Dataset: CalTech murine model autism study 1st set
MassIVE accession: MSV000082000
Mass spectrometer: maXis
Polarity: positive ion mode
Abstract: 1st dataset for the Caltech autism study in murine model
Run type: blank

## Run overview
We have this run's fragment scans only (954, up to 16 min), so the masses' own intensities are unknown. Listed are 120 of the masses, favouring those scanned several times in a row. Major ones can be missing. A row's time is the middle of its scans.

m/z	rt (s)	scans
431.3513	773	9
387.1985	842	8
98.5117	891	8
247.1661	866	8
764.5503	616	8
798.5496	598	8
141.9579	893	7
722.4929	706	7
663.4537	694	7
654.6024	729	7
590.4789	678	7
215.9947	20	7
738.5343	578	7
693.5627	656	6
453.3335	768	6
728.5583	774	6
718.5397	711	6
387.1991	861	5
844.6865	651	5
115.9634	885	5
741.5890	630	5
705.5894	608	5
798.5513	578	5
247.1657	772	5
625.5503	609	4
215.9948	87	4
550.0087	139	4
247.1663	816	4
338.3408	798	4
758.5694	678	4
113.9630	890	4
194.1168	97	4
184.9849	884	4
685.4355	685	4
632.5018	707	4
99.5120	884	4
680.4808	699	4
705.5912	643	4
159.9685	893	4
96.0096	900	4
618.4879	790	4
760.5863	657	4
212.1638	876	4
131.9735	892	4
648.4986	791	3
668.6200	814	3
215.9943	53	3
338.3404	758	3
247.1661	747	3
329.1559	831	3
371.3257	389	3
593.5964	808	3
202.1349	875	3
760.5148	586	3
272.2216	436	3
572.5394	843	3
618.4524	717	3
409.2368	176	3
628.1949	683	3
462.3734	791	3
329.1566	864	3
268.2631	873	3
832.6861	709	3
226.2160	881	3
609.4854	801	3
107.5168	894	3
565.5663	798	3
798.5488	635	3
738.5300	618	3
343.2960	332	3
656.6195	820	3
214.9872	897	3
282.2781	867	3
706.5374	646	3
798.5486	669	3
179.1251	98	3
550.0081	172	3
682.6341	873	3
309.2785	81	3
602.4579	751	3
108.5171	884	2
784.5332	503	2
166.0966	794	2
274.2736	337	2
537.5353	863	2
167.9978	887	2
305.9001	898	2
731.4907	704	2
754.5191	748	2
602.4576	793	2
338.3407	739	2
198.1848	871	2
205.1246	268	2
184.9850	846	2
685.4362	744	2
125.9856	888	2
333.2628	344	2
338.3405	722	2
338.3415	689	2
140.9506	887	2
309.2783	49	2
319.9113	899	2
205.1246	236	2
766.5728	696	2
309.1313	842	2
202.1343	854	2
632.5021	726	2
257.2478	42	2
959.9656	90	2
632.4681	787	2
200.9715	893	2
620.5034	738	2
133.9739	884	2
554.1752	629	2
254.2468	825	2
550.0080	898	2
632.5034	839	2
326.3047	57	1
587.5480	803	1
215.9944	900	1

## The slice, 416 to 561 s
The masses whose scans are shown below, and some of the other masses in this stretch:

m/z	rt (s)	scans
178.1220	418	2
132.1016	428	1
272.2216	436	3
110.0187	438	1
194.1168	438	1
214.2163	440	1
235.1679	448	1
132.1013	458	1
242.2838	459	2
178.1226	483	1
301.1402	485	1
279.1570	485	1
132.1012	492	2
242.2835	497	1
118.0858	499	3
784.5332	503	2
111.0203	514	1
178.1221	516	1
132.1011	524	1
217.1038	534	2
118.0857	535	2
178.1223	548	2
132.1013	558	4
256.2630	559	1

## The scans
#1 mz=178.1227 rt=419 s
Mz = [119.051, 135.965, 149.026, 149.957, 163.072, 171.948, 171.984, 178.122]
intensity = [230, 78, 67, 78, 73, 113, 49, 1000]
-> Ion formula probably C11H16NO+. This scan alone may not settle the call.

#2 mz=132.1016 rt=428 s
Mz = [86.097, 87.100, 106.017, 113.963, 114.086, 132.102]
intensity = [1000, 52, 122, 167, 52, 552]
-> C6H14NO2+; most likely C6H13NO2 as [M+H]+. No structure assigned. Estimated probability 0.99. Class: Carboxylic acids and derivatives.
Assigned peaks:
m/z 86.097 C5H12N+ loss of CH2O2
m/z 132.102 precursor
Ranked candidates for C6H13NO2 [M+H]+:
Leucine, CC(C)CC(N)C(=O)O: 33%
Isoleucine, CCC(C)C(N)C(=O)O: 7%
not listed: 60%

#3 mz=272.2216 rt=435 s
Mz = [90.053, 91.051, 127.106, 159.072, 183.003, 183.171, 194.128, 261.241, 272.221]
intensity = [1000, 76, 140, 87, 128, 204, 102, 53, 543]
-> The ion is C15H30NO3+. This scan alone may not settle the call. Much of the strong signal is not assigned to this ion.

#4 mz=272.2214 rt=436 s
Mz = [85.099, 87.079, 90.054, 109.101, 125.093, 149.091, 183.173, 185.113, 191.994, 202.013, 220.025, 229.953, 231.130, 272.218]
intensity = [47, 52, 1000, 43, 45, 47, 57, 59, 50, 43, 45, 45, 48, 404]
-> The ion is C15H30NO3+. This scan alone may not settle the call. Estimated probability 0.98.
Assigned peaks:
m/z 87.079 C5H11O+ loss of C10H19NO2
m/z 90.054 C3H8NO2+ loss of C12H22O
m/z 109.101 C8H13+ loss of C7H17NO3
m/z 183.173 C12H23O+ loss of C3H7NO2
m/z 272.218 precursor
Ranked candidates for C15H29NO3 [M+H]+:
2-(dodecanoylamino)propanoic acid, CCCCCCCCCCCC(=O)NC(C)C(=O)O: 10%
N-Dodecanoyl-N-methylglycine, CCCCCCCCCCCC(=O)N(C)CC(=O)O: 6%
not listed: 84%

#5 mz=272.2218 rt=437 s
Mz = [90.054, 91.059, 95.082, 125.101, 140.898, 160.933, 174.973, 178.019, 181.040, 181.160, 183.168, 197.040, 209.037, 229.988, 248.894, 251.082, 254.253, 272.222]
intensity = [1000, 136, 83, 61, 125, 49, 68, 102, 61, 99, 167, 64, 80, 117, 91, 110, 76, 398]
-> The ion is C15H30NO3+. Estimated probability 1.00. Class: Carboxylic acids and derivatives.
Assigned peaks:
m/z 90.054 C3H8NO2+ loss of C12H22O
m/z 272.222 precursor
Ranked candidates for C15H29NO3 [M+H]+:
2-(dodecanoylamino)propanoic acid, CCCCCCCCCCCC(=O)NC(C)C(=O)O: 11%
N-Dodecanoyl-N-methylglycine, CCCCCCCCCCCC(=O)N(C)CC(=O)O: 7%
not listed: 82%

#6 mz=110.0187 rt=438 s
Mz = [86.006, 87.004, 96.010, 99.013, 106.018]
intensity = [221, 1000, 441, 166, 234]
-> Likely inorganic or metal-containing ion. This scan alone may not settle the call. Estimated probability 0.79.

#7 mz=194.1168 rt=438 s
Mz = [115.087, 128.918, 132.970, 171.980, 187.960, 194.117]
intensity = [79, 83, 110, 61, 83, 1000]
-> Ion formula probably C11H16NO2+. This scan alone may not settle the call.

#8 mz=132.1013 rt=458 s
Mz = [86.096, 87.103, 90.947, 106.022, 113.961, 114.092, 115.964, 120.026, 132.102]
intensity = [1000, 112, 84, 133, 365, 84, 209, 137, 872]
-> C6H14NO2+; most likely C6H13NO2 as [M+H]+. No structure assigned. Estimated probability 0.93. Class: Carboxylic acids and derivatives.
Assigned peaks:
m/z 86.096 C5H12N+ loss of CH2O2
m/z 132.102 precursor
Ranked candidates for C6H13NO2 [M+H]+:
Leucine, CC(C)CC(N)C(=O)O: 49%
Isoleucine, CCC(C)C(N)C(=O)O: 7%
not listed: 44%

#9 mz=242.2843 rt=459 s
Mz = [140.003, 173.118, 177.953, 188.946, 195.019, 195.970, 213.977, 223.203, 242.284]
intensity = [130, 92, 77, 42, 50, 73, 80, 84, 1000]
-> Ion formula probably C16H36N+.

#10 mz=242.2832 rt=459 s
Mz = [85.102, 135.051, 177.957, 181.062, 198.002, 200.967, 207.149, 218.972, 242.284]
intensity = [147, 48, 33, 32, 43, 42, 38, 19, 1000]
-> The ion is C16H36N+.

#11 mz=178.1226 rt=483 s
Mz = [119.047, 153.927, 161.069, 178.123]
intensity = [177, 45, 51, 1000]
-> The ion is C11H16NO+. This scan alone may not settle the call.

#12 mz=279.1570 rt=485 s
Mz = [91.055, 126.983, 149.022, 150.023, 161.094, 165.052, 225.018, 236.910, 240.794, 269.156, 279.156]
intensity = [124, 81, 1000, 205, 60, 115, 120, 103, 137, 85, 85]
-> C16H23O4+; most likely C16H22O4 as [M+H]+. No structure assigned. Estimated probability 0.73. Class: Benzene and substituted derivatives. This scan alone may not settle the call.
Assigned peaks:
m/z 149.022 C8H5O3+ loss of C8H18O
m/z 279.156 precursor
Ranked candidates for C16H22O4 [M+H]+:
Diisobutyl phthalate, CC(C)COC(=O)c1ccccc1C(=O)OCC(C)C: 11%
Dibutyl phthalate, CCCCOC(=O)c1ccccc1C(=O)OCCCC: 5%
not listed: 84%

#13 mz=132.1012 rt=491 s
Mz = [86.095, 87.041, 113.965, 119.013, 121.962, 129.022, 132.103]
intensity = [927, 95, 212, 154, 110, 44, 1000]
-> C6H14NO2+; most likely C6H13NO2 as [M+H]+. No structure assigned. Estimated probability 0.85.
Assigned peaks:
m/z 86.095 C5H12N+ loss of CH2O2
m/z 132.103 precursor

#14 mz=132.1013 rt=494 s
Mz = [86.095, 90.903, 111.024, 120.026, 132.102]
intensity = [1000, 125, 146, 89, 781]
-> C6H14NO2+; most likely C6H13NO2 as [M+H]+. No structure assigned. Estimated probability 0.97. Class: Carboxylic acids and derivatives.
Assigned peaks:
m/z 86.095 C5H12N+ loss of CH2O2
m/z 132.102 precursor
Ranked candidates for C6H13NO2 [M+H]+:
Isoleucine, CCC(C)C(N)C(=O)O: 26%
Leucine, CC(C)CC(N)C(=O)O: 5%
not listed: 69%

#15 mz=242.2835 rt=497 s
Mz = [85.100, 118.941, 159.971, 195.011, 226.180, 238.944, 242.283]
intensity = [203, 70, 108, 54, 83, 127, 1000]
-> The ion is C16H36N+.

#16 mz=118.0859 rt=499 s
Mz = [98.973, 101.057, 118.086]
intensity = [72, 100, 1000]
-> Ion formula probably C5H12NO2+. This scan alone may not settle the call.

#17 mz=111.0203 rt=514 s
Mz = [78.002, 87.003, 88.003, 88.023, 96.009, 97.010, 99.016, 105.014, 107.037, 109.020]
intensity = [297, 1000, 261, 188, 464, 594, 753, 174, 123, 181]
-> Ion formula probably C2H8O3P+. This scan alone may not settle the call. Much of the strong signal is not assigned to this ion.

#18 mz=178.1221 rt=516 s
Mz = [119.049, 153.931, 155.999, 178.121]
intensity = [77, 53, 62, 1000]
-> The ion is C11H16NO+.

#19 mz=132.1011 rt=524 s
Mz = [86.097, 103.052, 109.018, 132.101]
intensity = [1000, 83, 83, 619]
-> C6H14NO2+; most likely C6H13NO2 as [M+H]+. No structure assigned. Estimated probability 0.95. Class: Carboxylic acids and derivatives.
Assigned peaks:
m/z 86.097 C5H12N+ loss of CH2O2
m/z 132.101 precursor
Ranked candidates for C6H13NO2 [M+H]+:
Isoleucine, CCC(C)C(N)C(=O)O: 26%
Leucine, CC(C)CC(N)C(=O)O: 4%
not listed: 70%

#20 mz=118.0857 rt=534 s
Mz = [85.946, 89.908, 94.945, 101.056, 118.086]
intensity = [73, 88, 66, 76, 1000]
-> Ion formula probably C5H12NO2+.

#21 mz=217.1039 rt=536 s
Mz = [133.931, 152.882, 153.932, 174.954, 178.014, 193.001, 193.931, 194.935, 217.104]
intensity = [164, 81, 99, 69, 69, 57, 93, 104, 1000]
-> Likely inorganic or metal-containing ion. This scan alone may not settle the call. Estimated probability 0.77.

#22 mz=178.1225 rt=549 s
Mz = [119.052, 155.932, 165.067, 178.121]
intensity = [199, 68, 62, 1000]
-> Ion formula probably C11H16NO+.

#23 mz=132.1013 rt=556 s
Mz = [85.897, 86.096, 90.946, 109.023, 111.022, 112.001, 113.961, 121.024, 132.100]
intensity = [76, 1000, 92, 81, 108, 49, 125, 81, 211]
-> Tentatively Leucine, CC(C)CC(N)C(=O)O or a related isomer (C6H13NO2, [M+H]+). Estimated probability 0.59. Class: Carboxylic acids and derivatives. This scan alone may not settle the call.
Assigned peaks:
m/z 86.096 C5H12N+ loss of CH2O2
m/z 132.100 precursor

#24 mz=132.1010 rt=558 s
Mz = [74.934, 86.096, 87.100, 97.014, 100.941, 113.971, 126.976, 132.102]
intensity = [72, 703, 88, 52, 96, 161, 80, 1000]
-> C6H14NO2+; most likely C6H13NO2 as [M+H]+. No structure assigned. Estimated probability 0.95. Class: Carboxylic acids and derivatives.
Assigned peaks:
m/z 86.096 C5H12N+ loss of CH2O2
m/z 132.102 precursor
Ranked candidates for C6H13NO2 [M+H]+:
Leucine, CC(C)CC(N)C(=O)O: 26%
Isoleucine, CCC(C)C(N)C(=O)O: 3%
not listed: 71%

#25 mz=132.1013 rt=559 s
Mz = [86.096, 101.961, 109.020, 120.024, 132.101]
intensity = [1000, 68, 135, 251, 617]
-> C6H14NO2+; most likely C6H13NO2 as [M+H]+. No structure assigned. Estimated probability 0.96. Class: Carboxylic acids and derivatives.
Assigned peaks:
m/z 86.096 C5H12N+ loss of CH2O2
m/z 132.101 precursor
Ranked candidates for C6H13NO2 [M+H]+:
Isoleucine, CCC(C)C(N)C(=O)O: 26%
Leucine, CC(C)CC(N)C(=O)O: 4%
not listed: 70%

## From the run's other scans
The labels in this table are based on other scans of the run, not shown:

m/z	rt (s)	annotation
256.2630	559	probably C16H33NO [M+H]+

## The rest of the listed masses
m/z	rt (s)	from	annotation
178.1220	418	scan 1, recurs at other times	tentatively C11H16NO+ (perhaps background, or a peak's tail)
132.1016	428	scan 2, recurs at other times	probably C6H13NO2 [M+H]+ (perhaps background, or a peak's tail)
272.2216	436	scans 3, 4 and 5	probably C15H30NO3+ (the spectrum may be mixed)
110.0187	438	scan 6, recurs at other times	probably an inorganic or metal-containing ion (perhaps background, or a peak's tail)
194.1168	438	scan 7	tentatively C11H16NO2+
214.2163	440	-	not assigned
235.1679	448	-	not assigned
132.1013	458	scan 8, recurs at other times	probably C6H13NO2 [M+H]+ (perhaps background, or a peak's tail)
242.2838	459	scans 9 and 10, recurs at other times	tentatively C16H36N+ (perhaps background, or a peak's tail)
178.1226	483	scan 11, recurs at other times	probably C11H16NO+ (perhaps background, or a peak's tail)
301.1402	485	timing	probably [M+Na]+ of the molecule that gives 279.1570 (C16H22O4)
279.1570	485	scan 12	probably C16H22O4 [M+H]+
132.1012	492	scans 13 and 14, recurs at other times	probably C6H13NO2 [M+H]+ (perhaps background, or a peak's tail)
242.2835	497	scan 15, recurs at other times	probably C16H36N+ (perhaps background, or a peak's tail)
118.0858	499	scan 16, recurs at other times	tentatively C5H12NO2+ (perhaps background, or a peak's tail)
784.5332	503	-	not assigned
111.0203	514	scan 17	tentatively C2H8O3P+ (the spectrum may be mixed)
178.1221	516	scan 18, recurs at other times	probably C11H16NO+ (perhaps background, or a peak's tail)
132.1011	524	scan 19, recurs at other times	probably C6H13NO2 [M+H]+ (perhaps background, or a peak's tail)
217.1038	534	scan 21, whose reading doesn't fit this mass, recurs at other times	not assigned (perhaps background, or a peak's tail)
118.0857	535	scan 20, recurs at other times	tentatively C5H12NO2+ (perhaps background, or a peak's tail)
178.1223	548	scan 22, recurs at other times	tentatively C11H16NO+ (perhaps background, or a peak's tail)
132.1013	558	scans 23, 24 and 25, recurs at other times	tentatively Leucine or an isomer, C6H13NO2 [M+H]+ (perhaps background, or a peak's tail)

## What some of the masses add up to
- At 485 s, 2 masses probably come from one molecule, C16H22O4: 279.1570 [M+H]+ and 301.1402 [M+Na]+.